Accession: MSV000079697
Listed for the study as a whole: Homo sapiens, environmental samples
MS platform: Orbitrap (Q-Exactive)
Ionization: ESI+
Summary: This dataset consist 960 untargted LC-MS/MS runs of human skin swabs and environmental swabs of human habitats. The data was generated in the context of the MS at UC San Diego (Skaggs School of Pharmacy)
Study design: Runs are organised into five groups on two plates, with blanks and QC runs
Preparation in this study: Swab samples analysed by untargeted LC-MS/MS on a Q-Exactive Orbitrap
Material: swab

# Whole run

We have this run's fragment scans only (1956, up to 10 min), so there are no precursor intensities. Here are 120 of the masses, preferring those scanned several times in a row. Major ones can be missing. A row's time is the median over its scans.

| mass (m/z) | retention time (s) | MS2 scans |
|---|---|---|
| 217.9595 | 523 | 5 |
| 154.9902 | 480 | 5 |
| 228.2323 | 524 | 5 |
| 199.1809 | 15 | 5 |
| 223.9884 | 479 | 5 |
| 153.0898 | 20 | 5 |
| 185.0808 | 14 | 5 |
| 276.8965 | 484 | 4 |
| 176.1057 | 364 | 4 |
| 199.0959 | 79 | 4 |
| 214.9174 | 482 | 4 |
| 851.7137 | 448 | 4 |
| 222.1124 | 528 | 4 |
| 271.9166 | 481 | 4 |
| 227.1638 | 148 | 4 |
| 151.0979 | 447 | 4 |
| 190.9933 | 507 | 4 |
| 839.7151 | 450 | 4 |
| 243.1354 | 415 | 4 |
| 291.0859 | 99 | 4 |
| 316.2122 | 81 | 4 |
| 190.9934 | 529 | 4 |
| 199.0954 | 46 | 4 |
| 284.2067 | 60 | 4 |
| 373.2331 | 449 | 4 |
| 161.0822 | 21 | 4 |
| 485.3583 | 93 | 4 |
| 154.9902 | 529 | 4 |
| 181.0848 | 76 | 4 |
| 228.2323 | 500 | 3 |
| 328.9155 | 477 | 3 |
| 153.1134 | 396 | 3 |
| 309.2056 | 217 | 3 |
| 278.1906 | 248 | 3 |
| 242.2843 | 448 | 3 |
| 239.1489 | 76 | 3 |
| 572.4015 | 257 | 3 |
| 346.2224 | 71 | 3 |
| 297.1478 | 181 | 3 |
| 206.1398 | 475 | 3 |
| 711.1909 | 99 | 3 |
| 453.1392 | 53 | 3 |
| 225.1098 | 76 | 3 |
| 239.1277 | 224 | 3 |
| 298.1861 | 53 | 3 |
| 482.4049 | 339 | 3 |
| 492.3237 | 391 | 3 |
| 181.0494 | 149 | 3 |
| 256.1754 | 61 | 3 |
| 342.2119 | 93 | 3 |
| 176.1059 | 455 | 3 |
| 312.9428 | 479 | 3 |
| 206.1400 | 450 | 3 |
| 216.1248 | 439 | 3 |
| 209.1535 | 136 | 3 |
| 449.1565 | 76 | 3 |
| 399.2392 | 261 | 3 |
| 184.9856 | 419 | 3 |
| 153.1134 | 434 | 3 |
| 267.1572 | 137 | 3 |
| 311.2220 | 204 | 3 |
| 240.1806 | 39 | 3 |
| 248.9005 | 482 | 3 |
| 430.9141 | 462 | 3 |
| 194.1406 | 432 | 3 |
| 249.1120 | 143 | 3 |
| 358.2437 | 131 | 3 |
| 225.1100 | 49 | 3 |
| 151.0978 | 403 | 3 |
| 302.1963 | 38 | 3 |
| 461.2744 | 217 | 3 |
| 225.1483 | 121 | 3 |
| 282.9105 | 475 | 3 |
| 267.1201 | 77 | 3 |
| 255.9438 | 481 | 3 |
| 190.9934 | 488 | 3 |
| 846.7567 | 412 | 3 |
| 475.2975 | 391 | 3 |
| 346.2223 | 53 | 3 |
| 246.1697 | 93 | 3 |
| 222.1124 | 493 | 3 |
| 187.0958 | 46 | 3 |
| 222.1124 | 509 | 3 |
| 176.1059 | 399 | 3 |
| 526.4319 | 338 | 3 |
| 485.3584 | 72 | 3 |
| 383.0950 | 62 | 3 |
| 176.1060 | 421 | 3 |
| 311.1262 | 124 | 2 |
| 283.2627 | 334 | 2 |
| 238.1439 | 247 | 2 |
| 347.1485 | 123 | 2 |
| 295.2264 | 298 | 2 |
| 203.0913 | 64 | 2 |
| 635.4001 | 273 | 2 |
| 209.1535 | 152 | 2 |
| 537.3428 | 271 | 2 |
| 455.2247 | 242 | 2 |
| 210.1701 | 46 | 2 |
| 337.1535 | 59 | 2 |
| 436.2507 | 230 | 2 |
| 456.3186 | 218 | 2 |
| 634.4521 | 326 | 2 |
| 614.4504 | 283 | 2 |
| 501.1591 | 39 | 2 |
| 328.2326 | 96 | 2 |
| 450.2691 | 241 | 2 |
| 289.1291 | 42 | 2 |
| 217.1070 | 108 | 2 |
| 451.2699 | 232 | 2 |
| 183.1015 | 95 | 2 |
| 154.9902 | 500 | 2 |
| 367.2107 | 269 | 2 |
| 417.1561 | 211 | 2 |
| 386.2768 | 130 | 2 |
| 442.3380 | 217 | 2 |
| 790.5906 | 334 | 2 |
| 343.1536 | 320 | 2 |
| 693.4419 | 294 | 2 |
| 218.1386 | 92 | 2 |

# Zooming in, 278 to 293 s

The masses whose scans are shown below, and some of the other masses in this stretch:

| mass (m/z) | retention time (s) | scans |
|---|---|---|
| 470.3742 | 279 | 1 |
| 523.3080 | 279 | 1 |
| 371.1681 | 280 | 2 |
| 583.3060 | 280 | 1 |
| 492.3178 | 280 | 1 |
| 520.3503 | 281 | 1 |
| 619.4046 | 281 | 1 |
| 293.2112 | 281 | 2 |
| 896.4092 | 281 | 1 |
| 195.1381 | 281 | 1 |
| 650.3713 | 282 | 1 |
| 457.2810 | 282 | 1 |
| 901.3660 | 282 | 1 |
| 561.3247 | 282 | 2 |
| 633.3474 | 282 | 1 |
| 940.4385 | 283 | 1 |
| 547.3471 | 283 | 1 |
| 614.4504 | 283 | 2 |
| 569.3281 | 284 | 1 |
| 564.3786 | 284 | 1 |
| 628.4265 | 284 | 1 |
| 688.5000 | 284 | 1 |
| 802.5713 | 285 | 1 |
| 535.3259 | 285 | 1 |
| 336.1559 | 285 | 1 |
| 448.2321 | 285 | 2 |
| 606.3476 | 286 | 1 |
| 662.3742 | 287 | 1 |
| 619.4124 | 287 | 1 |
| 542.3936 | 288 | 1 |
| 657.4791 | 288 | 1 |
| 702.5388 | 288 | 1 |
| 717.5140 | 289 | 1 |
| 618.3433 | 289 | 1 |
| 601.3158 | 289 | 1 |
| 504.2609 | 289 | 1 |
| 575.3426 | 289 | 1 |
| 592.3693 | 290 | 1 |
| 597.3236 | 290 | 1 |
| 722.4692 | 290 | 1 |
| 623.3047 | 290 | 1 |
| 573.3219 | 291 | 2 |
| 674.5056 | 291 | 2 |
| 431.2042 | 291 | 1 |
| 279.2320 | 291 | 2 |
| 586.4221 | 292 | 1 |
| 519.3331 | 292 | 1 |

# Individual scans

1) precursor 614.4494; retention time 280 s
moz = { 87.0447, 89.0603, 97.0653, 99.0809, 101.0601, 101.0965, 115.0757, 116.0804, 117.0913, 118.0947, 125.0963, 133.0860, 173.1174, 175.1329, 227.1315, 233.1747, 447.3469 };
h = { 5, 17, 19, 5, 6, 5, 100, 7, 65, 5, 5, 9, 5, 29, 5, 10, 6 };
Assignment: C30H64NO11+; most likely C30H60O11 as [M+NH4]+. No structure assigned. This scan alone may not settle the call. (p = 0.75).
Chance of each structure for C30H60O11 [M+NH4]+: CC(O)COC(C)COC(C)COC(C)COC(C)COC(C)COC(C)COC(C)COC(C)COCC1CO1 (in silico): 10% | something else: 90%
Peaks: 87.0447 = C4H7O2+ | 89.0603 = C4H9O2+ | 97.0653 = C6H9O+ | 99.0809 = C6H11O+ | 101.0601 = C5H9O2+ | 101.0965 = C6H13O+ | 115.0757 = C6H11O2+ | 117.0913 = C6H13O2+ | 125.0963 = C8H13O+ | 173.1174 = C9H17O3+ | 175.1329 = C9H19O3+ | 233.1747 = C12H25O4+

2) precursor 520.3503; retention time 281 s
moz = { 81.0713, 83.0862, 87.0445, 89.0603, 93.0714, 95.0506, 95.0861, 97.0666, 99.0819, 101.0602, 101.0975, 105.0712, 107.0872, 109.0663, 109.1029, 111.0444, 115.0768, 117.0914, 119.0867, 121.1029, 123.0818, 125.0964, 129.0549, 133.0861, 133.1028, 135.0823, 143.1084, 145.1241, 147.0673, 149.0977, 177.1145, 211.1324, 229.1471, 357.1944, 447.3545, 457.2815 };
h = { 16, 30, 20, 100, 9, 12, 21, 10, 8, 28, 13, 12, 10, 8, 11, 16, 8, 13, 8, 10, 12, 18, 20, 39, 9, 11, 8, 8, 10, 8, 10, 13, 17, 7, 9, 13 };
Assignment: Tentative composition C26H50NO9+. This scan alone may not settle the call. (p = 0.53).
Peaks: 83.0862 = C6H11+ | 87.0445 = C4H7O2+ | 89.0603 = C4H9O2+ | 95.0861 = C7H11+ | 101.0602 = C5H9O2+ | 111.0444 = C6H7O2+ | 117.0914 = C6H13O2+ | 119.0867 = C9H11+ | 125.0964 = C8H13O+ | 129.0549 = C6H9O3+ | 211.1324 = C12H19O3+ | 229.1471 = C15H19NO+• | 457.2815 = C24H41O8+

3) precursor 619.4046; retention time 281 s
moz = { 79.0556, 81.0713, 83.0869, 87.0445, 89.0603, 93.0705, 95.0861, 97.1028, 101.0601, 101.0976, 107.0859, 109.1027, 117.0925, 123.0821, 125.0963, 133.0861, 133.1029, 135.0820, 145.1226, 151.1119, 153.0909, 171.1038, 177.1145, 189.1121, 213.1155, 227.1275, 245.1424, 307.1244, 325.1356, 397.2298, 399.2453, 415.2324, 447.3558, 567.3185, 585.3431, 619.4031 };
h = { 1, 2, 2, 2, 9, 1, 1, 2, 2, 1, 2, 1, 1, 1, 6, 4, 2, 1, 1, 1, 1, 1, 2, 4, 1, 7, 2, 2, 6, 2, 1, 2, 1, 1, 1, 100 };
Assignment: Comes out with scan 1, and the two masses fit one molecule, C30H60O11, as [M+NH4]+ there and [M+Na]+ here. That would make the ion C30H60NaO11+.
Peaks: 87.0445 = C4H7O2+ | 89.0603 = C4H9O2+ | 93.0705 = C7H9+ | 95.0861 = C7H11+ | 101.0601 = C5H9O2+ | 107.0859 = C8H11+ | 125.0963 = C8H13O+ | 145.1226 = C8H17O2+ | 151.1119 = C10H15O+ | 153.0909 = C9H13O2+ | 189.1121 = C9H17O4+ | 227.1275 = C12H19O4+ | 415.2324 = C19H36NaO8+ | 619.4031 = C30H60NaO11+ (precursor)

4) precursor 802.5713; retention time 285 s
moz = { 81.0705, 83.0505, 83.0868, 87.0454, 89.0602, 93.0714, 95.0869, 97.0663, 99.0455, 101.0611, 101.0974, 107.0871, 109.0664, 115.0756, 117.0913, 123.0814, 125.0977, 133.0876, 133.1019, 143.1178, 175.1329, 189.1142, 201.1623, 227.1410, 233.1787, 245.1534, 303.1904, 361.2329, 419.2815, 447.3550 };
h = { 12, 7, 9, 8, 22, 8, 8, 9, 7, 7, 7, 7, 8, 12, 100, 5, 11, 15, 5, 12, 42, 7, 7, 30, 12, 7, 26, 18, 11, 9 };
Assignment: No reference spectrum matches. Formula: undetermined. Small ions: 123.0814 C8H11O+, 117.0913 C6H13O2+, 115.0756 C6H11O2+, 89.0602 C4H9O2+, 81.0705 C6H9+. Possible markers: 89.0602 (polyethylene glycol unit).

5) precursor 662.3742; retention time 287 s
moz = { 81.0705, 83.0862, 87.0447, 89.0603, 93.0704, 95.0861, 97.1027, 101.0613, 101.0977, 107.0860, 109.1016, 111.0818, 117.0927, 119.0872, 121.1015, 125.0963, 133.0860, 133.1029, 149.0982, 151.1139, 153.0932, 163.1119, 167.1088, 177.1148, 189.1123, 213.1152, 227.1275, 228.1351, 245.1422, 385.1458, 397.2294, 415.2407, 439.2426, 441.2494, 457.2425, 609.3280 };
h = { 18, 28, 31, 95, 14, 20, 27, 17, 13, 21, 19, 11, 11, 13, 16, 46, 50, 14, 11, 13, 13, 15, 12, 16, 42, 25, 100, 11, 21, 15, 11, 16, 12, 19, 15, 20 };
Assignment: Tentative composition C32H56NO13+. This scan alone may not settle the call. (p = 0.77).
Peaks: 81.0705 = C6H9+ | 83.0862 = C6H11+ | 87.0447 = C4H7O2+ | 89.0603 = C4H9O2+ | 93.0704 = C7H9+ | 95.0861 = C7H11+ | 107.0860 = C8H11+ | 109.1016 = C8H13+ | 121.1015 = C9H13+ | 125.0963 = C8H13O+ | 163.1119 = C11H15O+ | 177.1148 = C11H15NO+• | 189.1123 = C9H17O4+ | 213.1152 = C14H15NO+• | 227.1275 = C12H19O4+ | 245.1422 = C15H19NO2+• | 441.2494 = C23H37O8+ | 457.2425 = C23H37O9+ | 609.3280 = C32H49O11+

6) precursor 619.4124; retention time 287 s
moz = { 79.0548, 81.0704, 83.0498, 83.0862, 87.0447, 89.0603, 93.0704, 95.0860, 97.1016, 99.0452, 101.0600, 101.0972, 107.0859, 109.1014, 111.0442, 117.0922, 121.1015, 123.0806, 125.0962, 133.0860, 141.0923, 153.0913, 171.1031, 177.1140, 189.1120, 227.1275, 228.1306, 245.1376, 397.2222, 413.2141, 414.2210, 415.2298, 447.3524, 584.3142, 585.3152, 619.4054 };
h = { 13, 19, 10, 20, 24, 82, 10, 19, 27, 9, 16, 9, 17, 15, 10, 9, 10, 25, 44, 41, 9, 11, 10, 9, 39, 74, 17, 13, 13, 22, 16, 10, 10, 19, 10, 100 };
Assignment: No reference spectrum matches. Formula: undetermined. Small ions: 125.0962 C8H13O+, 123.0806 C8H11O+, 121.1015 C9H13+, 111.0442 C6H7O2+, 109.1014 C8H13+, 107.0859 C8H11+, 101.0600 C5H9O2+, 97.1016 C7H13+, 95.0860 C7H11+, 93.0704 C7H9+, 89.0603 C4H9O2+, 87.0447 C4H7O2+, 83.0862 C6H11+, 83.0498 C5H7O+, 81.0704 C6H9+, 79.0548 C6H7+. Possible markers: 89.0603 (polyethylene glycol unit).

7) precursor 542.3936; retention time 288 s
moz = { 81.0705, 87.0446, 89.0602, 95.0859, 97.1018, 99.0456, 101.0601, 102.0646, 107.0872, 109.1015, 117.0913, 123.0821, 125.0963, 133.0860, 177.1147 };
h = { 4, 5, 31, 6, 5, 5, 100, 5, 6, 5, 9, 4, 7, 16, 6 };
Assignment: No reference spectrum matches. Formula: undetermined. Small ions: 125.0963 C8H13O+, 117.0913 C6H13O2+, 101.0601 C5H9O2+, 95.0859 C7H11+, 89.0602 C4H9O2+, 87.0446 C4H7O2+. Possible markers: 89.0602 (polyethylene glycol unit).

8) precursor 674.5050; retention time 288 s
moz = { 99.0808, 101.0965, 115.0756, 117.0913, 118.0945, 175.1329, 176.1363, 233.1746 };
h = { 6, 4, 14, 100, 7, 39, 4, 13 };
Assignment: [M+NH4]+ of C33H68O12, probably PPG (11), CC(O)COC(C)COC(C)COC(C)COC(C)COC(C)COC(C)COC(C)COC(C)COC(C)COC(C)CO. (p = 0.71). Likely class: Organooxygen compounds.
Chance of each structure for C33H68O12 [M+NH4]+: PPG (11), CC(O)COC(C)COC(C)COC(C)COC(C)COC(C)COC(C)COC(C)COC(C)COC(C)COC(C)CO: 71% | something else: 29%
Peaks: 99.0808 = C6H11O+ | 101.0965 = C6H13O+ | 115.0756 = C6H11O2+ | 117.0913 = C6H13O2+ | 175.1329 = C9H19O3+ | 233.1746 = C12H25O4+

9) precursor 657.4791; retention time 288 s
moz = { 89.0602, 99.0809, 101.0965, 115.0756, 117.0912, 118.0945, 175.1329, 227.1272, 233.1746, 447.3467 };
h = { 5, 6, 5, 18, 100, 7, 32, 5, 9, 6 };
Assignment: Elutes with scan 8, and together they fit one molecule, C33H68O12, as [M+NH4]+ there and [M+H]+ here. [M+H]+ of C33H68O12, probably PPG (11), CC(O)COC(C)COC(C)COC(C)COC(C)COC(C)COC(C)COC(C)COC(C)COC(C)COC(C)CO. This scan alone may not settle the call. (p = 0.80).
Chance of each structure for C33H68O12 [M+H]+: PPG (11), CC(O)COC(C)COC(C)COC(C)COC(C)COC(C)COC(C)COC(C)COC(C)COC(C)COC(C)CO: 80% | something else: 20%
Peaks: 89.0602 = C4H9O2+ (*COC(C)CO) | 99.0809 = C6H11O+ | 101.0965 = C6H13O+ | 115.0756 = C6H11O2+ | 117.0912 = C6H13O2+ | 175.1329 = C9H19O3+ | 233.1746 = C12H25O4+

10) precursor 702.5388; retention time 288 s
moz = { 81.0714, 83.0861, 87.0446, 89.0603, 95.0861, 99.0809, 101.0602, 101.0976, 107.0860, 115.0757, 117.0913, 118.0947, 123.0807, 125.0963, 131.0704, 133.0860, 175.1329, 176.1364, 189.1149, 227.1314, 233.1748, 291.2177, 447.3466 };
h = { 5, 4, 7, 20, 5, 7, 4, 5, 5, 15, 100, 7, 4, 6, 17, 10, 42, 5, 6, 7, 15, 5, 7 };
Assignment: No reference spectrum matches. Formula: undetermined. Small ions: 131.0704 C6H11O3+, 125.0963 C8H13O+, 117.0913 C6H13O2+, 115.0757 C6H11O2+, 107.0860 C8H11+, 99.0809 C6H11O+, 95.0861 C7H11+, 89.0603 C4H9O2+, 87.0446 C4H7O2+. Possible markers: 89.0603 (polyethylene glycol unit).

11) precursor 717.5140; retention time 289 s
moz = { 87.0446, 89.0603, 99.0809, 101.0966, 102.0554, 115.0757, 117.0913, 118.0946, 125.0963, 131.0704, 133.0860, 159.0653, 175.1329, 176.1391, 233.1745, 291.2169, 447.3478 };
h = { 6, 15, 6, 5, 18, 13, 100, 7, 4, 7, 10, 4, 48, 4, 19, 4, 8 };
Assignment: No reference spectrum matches. Formula: undetermined. Small ions: 131.0704 C6H11O3+, 117.0913 C6H13O2+, 115.0757 C6H11O2+, 102.0554 C4H8NO2+, 99.0809 C6H11O+, 89.0603 C4H9O2+, 87.0446 C4H7O2+.

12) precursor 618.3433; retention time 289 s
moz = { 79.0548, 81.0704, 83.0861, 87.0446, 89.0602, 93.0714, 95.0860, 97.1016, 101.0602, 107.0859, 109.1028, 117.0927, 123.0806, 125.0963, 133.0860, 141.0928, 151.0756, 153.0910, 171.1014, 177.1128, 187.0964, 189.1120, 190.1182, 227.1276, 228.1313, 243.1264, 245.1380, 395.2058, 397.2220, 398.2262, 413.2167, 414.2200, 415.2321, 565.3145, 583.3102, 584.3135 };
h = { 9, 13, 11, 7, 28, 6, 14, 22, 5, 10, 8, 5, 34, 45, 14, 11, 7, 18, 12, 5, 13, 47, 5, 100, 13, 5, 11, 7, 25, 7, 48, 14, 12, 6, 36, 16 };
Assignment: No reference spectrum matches. Formula: undetermined. Small ions: 125.0963 C8H13O+, 123.0806 C8H11O+, 107.0859 C8H11+, 101.0602 C5H9O2+, 97.1016 C7H13+, 95.0860 C7H11+, 89.0602 C4H9O2+, 87.0446 C4H7O2+, 83.0861 C6H11+, 81.0704 C6H9+, 79.0548 C6H7+. Possible markers: 89.0602 (polyethylene glycol unit).

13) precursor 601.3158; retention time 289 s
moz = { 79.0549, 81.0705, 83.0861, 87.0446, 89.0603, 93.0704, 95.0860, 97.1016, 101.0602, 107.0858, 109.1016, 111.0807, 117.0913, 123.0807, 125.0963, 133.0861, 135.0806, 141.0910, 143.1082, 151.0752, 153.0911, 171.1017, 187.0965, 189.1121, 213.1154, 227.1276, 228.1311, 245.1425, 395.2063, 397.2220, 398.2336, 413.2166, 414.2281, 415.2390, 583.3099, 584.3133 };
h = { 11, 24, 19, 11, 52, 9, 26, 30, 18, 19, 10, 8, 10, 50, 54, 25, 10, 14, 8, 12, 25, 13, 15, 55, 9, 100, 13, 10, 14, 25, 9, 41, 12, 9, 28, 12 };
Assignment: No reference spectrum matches. Formula: undetermined. Small ions: 171.1017 C9H15O3+, 135.0806 C9H11O+, 125.0963 C8H13O+, 123.0807 C8H11O+, 117.0913 C6H13O2+, 111.0807 C7H11O+, 109.1016 C8H13+, 107.0858 C8H11+, 101.0602 C5H9O2+, 97.1016 C7H13+, 95.0860 C7H11+, 93.0704 C7H9+, 89.0603 C4H9O2+, 87.0446 C4H7O2+, 83.0861 C6H11+, 81.0705 C6H9+, 79.0549 C6H7+. Possible markers: 89.0603 (polyethylene glycol unit).

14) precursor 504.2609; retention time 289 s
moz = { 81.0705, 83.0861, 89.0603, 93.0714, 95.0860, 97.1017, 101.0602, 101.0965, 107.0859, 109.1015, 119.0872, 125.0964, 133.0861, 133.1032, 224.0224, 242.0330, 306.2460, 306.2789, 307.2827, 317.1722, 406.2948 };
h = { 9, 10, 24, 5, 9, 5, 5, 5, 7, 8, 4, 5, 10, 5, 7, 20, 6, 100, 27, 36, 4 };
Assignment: Tentative composition C24H42NO8S+. (p = 0.56).
Chance of each structure: CCCCCCCCCCCCCC=CC=CC(=O)NCCOC(=O)CC(C(=O)O)S(=O)(=O)O as [M+H]+: 20% | CCCCCCC(O)CC=CCCCCCCCC(=O)NCCOC(=O)C(CC(=O)O)S(=O)(=O)O as [M+H-H2O]+: 3% | something else: 77%
Peaks: 81.0705 = C6H9+ | 83.0861 = C6H11+ | 89.0603 = C4H9O2+ | 95.0860 = C7H11+ | 97.1017 = C7H13+ | 101.0602 = C5H9O2+ | 101.0965 = C6H13O+ | 107.0859 = C8H11+ | 109.1015 = C8H13+ | 125.0964 = C8H13O+ | 224.0224 = C6H10NO6S+ | 242.0330 = C6H12NO7S+ | 306.2460 = C16H36NO2S+ | 306.2789 = C20H36NO+ | 406.2948 = C24H40NO4+

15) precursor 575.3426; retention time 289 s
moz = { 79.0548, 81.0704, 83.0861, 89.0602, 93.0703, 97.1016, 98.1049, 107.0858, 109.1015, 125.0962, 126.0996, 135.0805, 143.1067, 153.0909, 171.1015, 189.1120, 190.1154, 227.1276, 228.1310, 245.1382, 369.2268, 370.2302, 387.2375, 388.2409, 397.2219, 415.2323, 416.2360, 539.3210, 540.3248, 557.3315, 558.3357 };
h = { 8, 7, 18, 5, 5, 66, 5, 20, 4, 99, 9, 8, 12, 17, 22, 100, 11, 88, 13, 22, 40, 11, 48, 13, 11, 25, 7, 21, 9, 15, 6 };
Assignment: Tentative composition C29H51O11+.
Peaks: 79.0548 = C6H7+ | 81.0704 = C6H9+ | 83.0861 = C6H11+ | 89.0602 = C4H9O2+ | 93.0703 = C7H9+ | 97.1016 = C7H13+ | 107.0858 = C8H11+ | 109.1015 = C8H13+ | 125.0962 = C8H13O+ | 135.0805 = C9H11O+ | 143.1067 = C8H15O2+ | 153.0909 = C9H13O2+ | 171.1015 = C9H15O3+ | 189.1120 = C9H17O4+ | 227.1276 = C12H19O4+ | 245.1382 = C12H21O5+ | 369.2268 = C20H33O6+ | 387.2375 = C20H35O7+ | 397.2219 = C21H33O7+ | 415.2323 = C21H35O8+ | 539.3210 = C29H47O9+ | 557.3315 = C29H49O10+

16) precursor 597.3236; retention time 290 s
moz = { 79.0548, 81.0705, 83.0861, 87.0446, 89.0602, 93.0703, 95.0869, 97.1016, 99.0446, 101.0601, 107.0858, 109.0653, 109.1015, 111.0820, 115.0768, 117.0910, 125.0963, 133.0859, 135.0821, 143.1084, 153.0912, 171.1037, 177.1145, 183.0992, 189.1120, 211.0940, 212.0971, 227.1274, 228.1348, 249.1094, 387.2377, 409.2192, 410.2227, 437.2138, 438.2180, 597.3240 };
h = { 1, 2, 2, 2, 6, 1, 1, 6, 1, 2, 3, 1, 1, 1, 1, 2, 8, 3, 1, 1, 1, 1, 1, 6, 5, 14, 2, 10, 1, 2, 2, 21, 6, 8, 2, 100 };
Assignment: Tentative composition C29H50NaO11+.
Peaks: 79.0548 = C6H7+ | 81.0705 = C6H9+ | 83.0861 = C6H11+ | 87.0446 = C4H7O2+ | 89.0602 = C4H9O2+ | 93.0703 = C7H9+ | 97.1016 = C7H13+ | 99.0446 = C5H7O2+ | 101.0601 = C5H9O2+ | 107.0858 = C8H11+ | 109.0653 = C7H9O+ | 109.1015 = C8H13+ | 117.0910 = C6H13O2+ | 125.0963 = C8H13O+ | 153.0912 = C9H13O2+ | 183.0992 = C8H16NaO3+ | 189.1120 = C9H17O4+ | 211.0940 = C9H16NaO4+ | 227.1274 = C12H19O4+ | 249.1094 = C12H18NaO4+ | 409.2192 = C20H34NaO7+ | 437.2138 = C21H34NaO8+ | 597.3240 = C29H50NaO11+ (precursor)

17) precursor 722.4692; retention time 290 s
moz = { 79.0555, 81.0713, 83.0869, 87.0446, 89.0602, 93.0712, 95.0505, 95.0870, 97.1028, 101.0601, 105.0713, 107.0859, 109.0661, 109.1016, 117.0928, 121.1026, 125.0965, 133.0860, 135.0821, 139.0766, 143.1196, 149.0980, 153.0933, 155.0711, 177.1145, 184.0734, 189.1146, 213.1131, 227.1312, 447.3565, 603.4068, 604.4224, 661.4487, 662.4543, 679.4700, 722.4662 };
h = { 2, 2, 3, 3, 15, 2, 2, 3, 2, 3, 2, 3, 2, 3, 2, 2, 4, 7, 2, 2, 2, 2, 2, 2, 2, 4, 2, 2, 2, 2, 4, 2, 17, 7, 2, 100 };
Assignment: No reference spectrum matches. Formula: undetermined. Small ions: 155.0711 C8H11O3+, 125.0965 C8H13O+, 109.1016 C8H13+, 107.0859 C8H11+, 101.0601 C5H9O2+, 89.0602 C4H9O2+, 87.0446 C4H7O2+. Possible markers: 89.0602 (polyethylene glycol unit).

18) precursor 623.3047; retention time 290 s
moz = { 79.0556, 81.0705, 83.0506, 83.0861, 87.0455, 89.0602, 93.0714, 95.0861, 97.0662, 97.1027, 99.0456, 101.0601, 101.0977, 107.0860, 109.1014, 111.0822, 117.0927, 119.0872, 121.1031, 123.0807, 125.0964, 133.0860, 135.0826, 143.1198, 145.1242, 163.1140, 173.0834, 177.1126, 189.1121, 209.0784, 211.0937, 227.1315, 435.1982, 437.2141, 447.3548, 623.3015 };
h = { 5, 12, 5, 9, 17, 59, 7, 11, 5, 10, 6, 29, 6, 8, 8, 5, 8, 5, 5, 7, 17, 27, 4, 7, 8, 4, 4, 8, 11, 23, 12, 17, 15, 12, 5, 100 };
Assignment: C30H48NaO12+; most likely C30H48O12 as [M+Na]+. No structure assigned. Another ion of the same compound would help confirm this. (p = 0.74).
Peaks: 81.0705 = C6H9+ | 83.0861 = C6H11+ | 89.0602 = C4H9O2+ | 95.0861 = C7H11+ | 101.0601 = C5H9O2+ | 107.0860 = C8H11+ | 109.1014 = C8H13+ | 123.0807 = C8H11O+ | 125.0964 = C8H13O+ | 177.1126 = C8H17O4+ | 189.1121 = C9H17O4+ | 209.0784 = C9H14NaO4+ | 211.0937 = C9H16NaO4+ | 435.1982 = C21H32NaO8+ | 437.2141 = C21H34NaO8+ | 623.3015 = C30H48NaO12+ (precursor)

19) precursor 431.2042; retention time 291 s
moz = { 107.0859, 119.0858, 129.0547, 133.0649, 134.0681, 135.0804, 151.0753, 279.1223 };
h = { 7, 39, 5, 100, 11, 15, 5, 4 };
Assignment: Tentative composition C24H31O7+. (p = 0.58).
Peaks: 107.0859 = C8H11+ | 119.0858 = C9H11+ | 129.0547 = C6H9O3+ | 133.0649 = C9H9O+ | 135.0804 = C9H11O+ | 151.0753 = C9H11O2+ | 279.1223 = C15H19O5+

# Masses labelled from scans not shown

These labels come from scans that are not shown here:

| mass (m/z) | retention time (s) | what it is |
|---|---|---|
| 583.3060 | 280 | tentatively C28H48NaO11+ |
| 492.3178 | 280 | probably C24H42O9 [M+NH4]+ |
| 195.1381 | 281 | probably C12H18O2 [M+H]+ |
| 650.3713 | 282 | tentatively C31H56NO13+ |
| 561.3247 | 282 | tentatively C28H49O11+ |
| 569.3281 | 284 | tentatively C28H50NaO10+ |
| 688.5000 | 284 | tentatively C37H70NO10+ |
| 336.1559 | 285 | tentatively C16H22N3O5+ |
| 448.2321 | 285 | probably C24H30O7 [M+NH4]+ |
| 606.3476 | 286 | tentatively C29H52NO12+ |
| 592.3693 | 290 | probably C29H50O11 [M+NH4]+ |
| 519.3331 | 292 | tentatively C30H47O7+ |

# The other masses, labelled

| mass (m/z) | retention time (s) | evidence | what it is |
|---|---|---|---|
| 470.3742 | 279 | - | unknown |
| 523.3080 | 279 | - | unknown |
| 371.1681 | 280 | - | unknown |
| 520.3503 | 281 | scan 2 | tentatively C26H50NO9+ |
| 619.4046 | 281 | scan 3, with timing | probably [M+Na]+ of the molecule that gives 614.4504 (C30H60O11) |
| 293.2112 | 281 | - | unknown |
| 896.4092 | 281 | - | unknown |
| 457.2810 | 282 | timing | probably [M+H-H2O]+ of the molecule that gives 492.3178 (C24H42O9) |
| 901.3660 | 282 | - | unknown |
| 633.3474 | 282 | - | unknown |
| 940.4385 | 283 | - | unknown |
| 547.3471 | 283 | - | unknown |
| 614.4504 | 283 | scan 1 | probably C30H60O11 [M+NH4]+ |
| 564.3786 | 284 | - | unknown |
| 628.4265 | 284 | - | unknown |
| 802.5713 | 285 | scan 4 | unknown |
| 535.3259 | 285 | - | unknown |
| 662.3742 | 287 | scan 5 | tentatively C32H56NO13+ |
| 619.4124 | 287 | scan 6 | unknown |
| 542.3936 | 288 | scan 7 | unknown |
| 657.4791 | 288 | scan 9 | likely PPG (11), C33H68O12 [M+H]+, usually a lab contaminant |
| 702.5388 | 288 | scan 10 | unknown |
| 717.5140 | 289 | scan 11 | unknown |
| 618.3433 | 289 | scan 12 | unknown |
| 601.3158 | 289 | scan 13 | unknown |
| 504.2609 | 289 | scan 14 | tentatively C24H42NO8S+ |
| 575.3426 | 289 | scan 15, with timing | probably [M+H]+ of the molecule that gives 592.3693 (C29H50O11) |
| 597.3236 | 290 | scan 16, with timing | probably [M+Na]+ of the molecule that gives 592.3693 (C29H50O11) |
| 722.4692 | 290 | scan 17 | unknown |
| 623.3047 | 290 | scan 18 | probably C30H48O12 [M+Na]+ |
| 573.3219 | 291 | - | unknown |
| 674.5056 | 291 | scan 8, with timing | probably [M+NH4]+ of the molecule that gives 657.4791 (likely PPG (11)), usually a lab contaminant |
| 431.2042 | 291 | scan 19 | tentatively C24H31O7+ |
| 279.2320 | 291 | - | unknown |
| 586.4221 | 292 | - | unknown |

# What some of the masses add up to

- At 280 s, 2 masses probably come from one molecule, C24H42O9: 492.3178 [M+NH4]+ and 457.2810 [M+H-H2O]+.
- At 283 s, 2 masses probably come from one molecule, C30H60O11: 614.4504 [M+NH4]+ and 619.4046 [M+Na]+.
- At 288 s, 2 masses probably come from one molecule, likely PPG (11) (C33H68O12), usually a lab contaminant: 657.4791 [M+H]+ and 674.5056 [M+NH4]+.
- At 290 s, 3 masses probably come from one molecule, C29H50O11: 592.3693 [M+NH4]+, 575.3426 [M+H]+ and 597.3236 [M+Na]+.